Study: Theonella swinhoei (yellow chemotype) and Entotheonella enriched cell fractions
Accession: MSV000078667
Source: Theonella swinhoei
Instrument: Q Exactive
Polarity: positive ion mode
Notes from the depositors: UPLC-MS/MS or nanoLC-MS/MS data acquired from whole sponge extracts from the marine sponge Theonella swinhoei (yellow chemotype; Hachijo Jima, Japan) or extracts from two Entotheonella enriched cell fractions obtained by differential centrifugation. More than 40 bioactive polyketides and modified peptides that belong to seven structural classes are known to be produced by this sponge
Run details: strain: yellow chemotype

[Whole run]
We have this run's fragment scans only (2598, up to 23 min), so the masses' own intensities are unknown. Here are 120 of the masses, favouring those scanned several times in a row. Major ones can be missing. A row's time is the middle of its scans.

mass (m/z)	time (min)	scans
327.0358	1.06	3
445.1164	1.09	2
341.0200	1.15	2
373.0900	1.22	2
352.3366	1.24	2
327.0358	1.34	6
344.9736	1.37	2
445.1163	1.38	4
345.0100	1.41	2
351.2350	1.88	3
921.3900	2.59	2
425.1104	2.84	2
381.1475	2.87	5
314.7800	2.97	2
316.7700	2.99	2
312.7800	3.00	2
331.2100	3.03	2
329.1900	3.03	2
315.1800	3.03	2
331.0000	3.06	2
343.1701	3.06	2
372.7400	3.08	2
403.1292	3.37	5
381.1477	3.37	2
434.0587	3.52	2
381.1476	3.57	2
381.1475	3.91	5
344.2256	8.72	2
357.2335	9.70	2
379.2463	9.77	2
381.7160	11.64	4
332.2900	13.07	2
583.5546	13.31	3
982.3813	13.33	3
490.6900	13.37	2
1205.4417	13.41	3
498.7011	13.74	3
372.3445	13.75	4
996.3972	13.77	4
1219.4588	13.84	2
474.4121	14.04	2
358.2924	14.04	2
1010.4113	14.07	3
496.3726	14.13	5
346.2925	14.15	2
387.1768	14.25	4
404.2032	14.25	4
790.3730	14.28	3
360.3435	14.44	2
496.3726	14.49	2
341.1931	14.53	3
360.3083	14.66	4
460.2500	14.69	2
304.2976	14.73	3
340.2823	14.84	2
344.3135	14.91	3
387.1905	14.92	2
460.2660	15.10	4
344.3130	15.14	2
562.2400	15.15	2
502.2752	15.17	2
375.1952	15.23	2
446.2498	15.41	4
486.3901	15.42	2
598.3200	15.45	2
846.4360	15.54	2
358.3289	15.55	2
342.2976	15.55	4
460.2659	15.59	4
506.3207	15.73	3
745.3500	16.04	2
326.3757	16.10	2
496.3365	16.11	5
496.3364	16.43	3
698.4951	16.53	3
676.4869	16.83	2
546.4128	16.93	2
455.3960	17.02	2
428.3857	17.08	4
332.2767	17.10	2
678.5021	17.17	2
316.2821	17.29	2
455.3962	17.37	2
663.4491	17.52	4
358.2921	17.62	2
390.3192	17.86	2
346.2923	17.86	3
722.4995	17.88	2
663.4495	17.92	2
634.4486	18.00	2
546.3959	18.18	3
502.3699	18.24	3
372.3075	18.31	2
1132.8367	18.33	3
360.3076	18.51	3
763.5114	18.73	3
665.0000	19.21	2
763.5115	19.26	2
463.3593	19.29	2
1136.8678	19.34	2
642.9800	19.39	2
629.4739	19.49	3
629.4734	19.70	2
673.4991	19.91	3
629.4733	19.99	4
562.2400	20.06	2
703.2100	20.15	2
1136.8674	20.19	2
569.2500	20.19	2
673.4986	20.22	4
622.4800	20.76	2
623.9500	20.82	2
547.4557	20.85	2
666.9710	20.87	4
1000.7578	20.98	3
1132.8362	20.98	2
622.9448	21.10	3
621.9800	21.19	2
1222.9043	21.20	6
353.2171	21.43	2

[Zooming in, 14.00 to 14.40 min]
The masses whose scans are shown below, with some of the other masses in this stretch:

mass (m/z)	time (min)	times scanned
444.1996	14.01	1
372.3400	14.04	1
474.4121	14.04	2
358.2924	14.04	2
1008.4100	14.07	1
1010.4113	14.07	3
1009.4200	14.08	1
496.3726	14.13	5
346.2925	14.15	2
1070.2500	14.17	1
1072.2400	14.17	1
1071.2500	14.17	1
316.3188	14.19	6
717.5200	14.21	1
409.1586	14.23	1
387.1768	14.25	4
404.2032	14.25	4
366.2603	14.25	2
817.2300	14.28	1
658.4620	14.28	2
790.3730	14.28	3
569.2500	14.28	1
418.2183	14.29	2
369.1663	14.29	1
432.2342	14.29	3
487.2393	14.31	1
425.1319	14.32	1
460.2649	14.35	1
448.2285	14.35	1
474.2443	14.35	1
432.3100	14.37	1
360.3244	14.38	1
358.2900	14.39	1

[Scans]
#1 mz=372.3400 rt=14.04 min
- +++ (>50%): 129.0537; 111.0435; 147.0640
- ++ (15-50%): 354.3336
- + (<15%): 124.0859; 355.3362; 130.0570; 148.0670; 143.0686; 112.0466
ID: Small ions: 124.0859 C6H10N3+, 111.0435 C6H7O2+. No confident formula. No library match.

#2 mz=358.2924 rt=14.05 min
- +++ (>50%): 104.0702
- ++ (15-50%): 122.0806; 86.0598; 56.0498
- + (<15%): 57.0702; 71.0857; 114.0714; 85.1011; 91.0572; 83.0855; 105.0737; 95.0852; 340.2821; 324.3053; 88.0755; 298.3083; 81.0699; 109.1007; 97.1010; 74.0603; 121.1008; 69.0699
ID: Composition C20H40NO4+; not identified further. Estimated probability 1.00.

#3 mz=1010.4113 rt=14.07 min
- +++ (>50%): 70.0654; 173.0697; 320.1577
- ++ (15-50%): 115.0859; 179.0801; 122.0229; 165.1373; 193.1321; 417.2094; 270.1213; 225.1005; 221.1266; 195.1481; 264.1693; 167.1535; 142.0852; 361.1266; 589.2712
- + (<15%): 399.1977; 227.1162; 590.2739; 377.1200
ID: Small ions: 167.1535 C10H19N2+, 165.1373 C10H17N2+, 115.0859 C5H11N2O+, 70.0654 C4H8N+. Often a marker: 70.0654 (proline immonium); isomers are possible. No confident formula. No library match.

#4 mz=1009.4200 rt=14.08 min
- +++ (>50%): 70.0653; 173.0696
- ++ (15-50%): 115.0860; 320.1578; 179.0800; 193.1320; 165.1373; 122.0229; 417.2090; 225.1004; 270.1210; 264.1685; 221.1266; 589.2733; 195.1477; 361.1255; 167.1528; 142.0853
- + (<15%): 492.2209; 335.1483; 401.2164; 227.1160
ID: Small ions: 167.1528 C10H19N2+, 165.1373 C10H17N2+, 115.0860 C5H11N2O+, 70.0653 C4H8N+. Often a marker: 70.0653 (proline immonium); isomers are possible. No confident formula. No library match.

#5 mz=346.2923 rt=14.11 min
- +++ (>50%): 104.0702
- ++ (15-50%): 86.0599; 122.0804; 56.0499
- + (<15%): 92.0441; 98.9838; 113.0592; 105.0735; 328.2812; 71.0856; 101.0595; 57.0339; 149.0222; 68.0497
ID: Composition C19H40NO4+; not identified further. Estimated probability 1.00.

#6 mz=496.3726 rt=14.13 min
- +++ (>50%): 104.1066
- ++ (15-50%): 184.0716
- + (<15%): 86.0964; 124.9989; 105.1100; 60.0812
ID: Probably LPC O-17:0, C25H54NO6P, as [M+H]+. Estimated probability 0.80.

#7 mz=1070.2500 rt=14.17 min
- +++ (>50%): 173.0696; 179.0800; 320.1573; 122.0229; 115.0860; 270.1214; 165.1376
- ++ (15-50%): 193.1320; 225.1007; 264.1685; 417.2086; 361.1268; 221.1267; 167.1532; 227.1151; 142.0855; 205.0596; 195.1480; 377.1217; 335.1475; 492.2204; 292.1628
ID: Small ions: 167.1532 C10H19N2+, 165.1376 C10H17N2+, 142.0855 C7H12NO2+, 115.0860 C5H11N2O+. No confident formula. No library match.

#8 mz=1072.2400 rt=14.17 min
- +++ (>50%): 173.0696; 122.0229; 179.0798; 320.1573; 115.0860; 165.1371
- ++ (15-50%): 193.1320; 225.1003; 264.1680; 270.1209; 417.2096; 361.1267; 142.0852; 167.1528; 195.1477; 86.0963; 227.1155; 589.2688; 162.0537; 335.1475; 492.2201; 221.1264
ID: Small ions: 167.1528 C10H19N2+, 165.1371 C10H17N2+, 115.0860 C5H11N2O+, 86.0963 C5H12N+. Often a marker: 86.0963 (leucine or isoleucine immonium); isomers are possible. No confident formula. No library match.

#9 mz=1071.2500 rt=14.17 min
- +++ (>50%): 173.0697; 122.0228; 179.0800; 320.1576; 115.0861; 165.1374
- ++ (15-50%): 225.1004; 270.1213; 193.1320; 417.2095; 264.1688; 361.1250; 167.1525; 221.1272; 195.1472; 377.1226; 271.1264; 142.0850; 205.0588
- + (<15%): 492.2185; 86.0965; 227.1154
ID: Small ions: 165.1374 C10H17N2+, 115.0861 C5H11N2O+, 86.0965 C5H12N+. No confident formula. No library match.

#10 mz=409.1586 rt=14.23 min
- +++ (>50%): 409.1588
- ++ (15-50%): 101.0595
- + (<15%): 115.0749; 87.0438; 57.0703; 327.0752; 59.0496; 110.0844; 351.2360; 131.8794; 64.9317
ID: Ion C22H26NaO6+, likely [M+Na]+ of C22H26O6; structure open. Estimated probability 0.74.

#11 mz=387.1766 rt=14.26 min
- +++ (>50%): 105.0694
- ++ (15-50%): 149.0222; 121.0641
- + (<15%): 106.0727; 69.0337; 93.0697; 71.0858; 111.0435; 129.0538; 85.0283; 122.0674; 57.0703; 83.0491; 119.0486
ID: Elutes with scan 10, and the two masses fit one molecule, C22H26O6, as [M+Na]+ there and [M+H]+ here. So this ion is probably C22H27O6+.
Ranked candidates for C22H26O6 [M+H]+:
Cc1ccc(C2OC3COC(c4ccc(C)cc4)OC3C(C(O)CO)O2)cc1 51%
Cc1ccc(C2OCC(C3OC(c4ccc(C)cc4)OC3C(O)CO)O2)cc1 5%
Cc1ccc(C2OCC(C(O)C(O)C3COC(c4ccc(C)cc4)O3)O2)cc1 4%
something else 40%

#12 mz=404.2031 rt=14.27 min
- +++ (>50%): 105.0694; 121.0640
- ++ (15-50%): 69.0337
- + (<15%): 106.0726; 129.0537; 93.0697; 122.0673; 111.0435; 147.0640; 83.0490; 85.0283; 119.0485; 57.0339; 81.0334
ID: Appears at about the same time as scan 10, and the two masses fit one molecule, C22H26O6, as [M+Na]+ there and [M+NH4]+ here. That would make the ion C22H30NO6+.
Ranked candidates for C22H26O6 [M+NH4]+:
Cc1ccc(C2OC3COC(c4ccc(C)cc4)OC3C(C(O)CO)O2)cc1 38%
Cc1ccc(C2OCC(C(O)C(O)C3COC(c4ccc(C)cc4)O3)O2)cc1 9%
Cc1ccccc1C1OC2COC(c3ccccc3C)OC2C(C(O)CO)O1 4%
Cc1ccc(C2OCC(C3OC(c4ccc(C)cc4)OC3C(O)CO)O2)cc1 3%
something else 46%

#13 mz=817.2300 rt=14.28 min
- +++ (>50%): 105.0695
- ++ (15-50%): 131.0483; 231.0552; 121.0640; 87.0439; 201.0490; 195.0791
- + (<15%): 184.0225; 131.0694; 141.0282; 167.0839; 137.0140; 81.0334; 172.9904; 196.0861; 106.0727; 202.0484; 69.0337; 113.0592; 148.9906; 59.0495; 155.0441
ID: Small ions: 141.0282 C5H5N2O3+, 131.0694 C6H11O3+, 121.0640 C8H9O+, 105.0695 C8H9+, 87.0439 C4H7O2+. No confident formula. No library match.

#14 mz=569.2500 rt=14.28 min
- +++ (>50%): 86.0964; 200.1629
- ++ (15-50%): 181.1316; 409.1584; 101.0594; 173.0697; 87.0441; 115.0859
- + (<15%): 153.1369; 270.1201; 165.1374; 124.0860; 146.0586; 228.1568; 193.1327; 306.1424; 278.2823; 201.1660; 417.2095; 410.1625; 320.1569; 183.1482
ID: Small ions: 165.1374 C10H17N2+, 115.0859 C5H11N2O+, 101.0594 C5H9O2+, 87.0441 C4H7O2+, 86.0964 C5H12N+. No confident formula. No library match.

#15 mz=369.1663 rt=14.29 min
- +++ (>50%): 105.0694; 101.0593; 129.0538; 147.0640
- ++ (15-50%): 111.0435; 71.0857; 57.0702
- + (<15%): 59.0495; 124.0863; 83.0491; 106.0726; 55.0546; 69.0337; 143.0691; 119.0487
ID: Tentative composition C22H25O5+. Another ion of the same compound would help confirm this. Estimated probability 0.59.

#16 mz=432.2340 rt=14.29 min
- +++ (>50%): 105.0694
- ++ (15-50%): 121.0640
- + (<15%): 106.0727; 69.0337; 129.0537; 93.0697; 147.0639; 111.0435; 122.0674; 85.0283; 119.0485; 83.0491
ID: Ion C24H34NO6+, likely [M+NH4]+ of C24H30O6; structure open. Estimated probability 0.98.

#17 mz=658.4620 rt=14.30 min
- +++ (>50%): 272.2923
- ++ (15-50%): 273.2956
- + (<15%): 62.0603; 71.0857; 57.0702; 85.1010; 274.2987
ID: Small ions: 62.0603 C2H8NO+. Ranked ion formulas (unconfirmed): C39H64NO7+ 0.57. The first would be C39H63NO7 as [M+H]+. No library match.

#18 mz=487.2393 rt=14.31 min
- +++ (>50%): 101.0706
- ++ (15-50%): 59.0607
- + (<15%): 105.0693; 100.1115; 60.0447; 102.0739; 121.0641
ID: Small ions: 105.0693 C8H9+, 101.0706 C4H9N2O+, 100.1115 C6H14N+, 60.0447 C2H6NO+, 59.0607 C2H7N2+. Ranked ion formulas (unconfirmed): C26H35N2O7+ 0.13. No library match.

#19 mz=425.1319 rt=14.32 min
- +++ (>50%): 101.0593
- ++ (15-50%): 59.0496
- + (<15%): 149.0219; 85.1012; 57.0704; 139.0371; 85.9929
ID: Small ions: 101.0593 C5H9O2+, 85.1012 C6H13+. No confident formula. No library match.

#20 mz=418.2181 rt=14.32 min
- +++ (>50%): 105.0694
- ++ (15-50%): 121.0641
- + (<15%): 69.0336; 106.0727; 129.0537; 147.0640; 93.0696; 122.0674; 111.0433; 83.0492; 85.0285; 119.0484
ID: Ion C23H32NO6+, likely [M+NH4]+ of C23H28O6; structure open. Estimated probability 0.73.
Ranked candidates for C23H28O6 [M+NH4]+:
Cc1ccc(C2OC(C(O)CO)C3OC(c4ccc(C)cc4)OC(C)C3O2)cc1 (in silico) 8%
Cc1ccc(C2COC3COC(c4ccc(C)cc4)OC3C(C(O)CO)O2)cc1 4%
Cc1ccc(C2OC3COC(c4ccc(C)c(C)c4)OC3C(C(O)CO)O2)cc1 4%
something else 84%

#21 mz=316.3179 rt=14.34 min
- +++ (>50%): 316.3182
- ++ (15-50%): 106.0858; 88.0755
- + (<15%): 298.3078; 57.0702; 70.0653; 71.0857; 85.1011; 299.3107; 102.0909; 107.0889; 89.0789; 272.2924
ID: Composition C19H42NO2+; not identified further. Estimated probability 1.00.

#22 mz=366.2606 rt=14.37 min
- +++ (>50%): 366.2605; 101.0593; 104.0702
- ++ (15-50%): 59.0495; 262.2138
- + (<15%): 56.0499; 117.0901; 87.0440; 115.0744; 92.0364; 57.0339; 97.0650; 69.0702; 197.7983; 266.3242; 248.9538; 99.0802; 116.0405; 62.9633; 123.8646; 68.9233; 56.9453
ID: Small ions: 104.0702 C4H10NO2+, 101.0593 C5H9O2+, 87.0440 C4H7O2+, 59.0495 C3H7O+, 56.0499 C3H6N+. Ranked ion formulas (unconfirmed): C21H36NO4+ 0.88. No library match.

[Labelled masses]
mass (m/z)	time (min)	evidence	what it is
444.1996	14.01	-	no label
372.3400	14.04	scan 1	no label
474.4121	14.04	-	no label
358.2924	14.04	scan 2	C20H40NO4+
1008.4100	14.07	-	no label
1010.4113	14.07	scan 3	no label
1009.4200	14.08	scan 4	no label
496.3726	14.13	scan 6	likely LPC O-17:0, C25H54NO6P [M+H]+
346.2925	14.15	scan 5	C19H40NO4+
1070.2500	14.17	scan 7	no label
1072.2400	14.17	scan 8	no label
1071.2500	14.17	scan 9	no label
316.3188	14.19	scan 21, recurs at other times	C19H42NO2+ (perhaps background, or a peak's tail)
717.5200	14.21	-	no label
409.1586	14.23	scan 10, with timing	probably [M+Na]+ of the molecule that gives 387.1768 (C22H26O6)
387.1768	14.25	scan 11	probably C22H26O6 [M+H]+
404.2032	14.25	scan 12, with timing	probably [M+NH4]+ of the molecule that gives 387.1768 (C22H26O6)
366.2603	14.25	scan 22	no label
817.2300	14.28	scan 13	no label
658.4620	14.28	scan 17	no label
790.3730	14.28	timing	probably [2M+NH4]+ of the molecule that gives 387.1768 (C22H26O6)
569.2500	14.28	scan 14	no label
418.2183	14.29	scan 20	probably C23H28O6 [M+NH4]+
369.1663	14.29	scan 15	tentatively C22H25O5+
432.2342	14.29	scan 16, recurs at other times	probably C24H30O6 [M+NH4]+ (perhaps background, or a peak's tail)
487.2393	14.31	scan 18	no label
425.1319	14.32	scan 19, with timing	probably [M+K]+ of the molecule that gives 387.1768 (C22H26O6)
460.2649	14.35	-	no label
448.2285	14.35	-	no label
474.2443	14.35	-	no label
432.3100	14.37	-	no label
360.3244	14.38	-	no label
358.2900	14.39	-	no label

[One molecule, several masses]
- At 14.25 min, 5 masses probably come from one molecule, C22H26O6: 387.1768 [M+H]+, 409.1586 [M+Na]+, 404.2032 [M+NH4]+, 425.1319 [M+K]+ and 790.3730 [2M+NH4]+.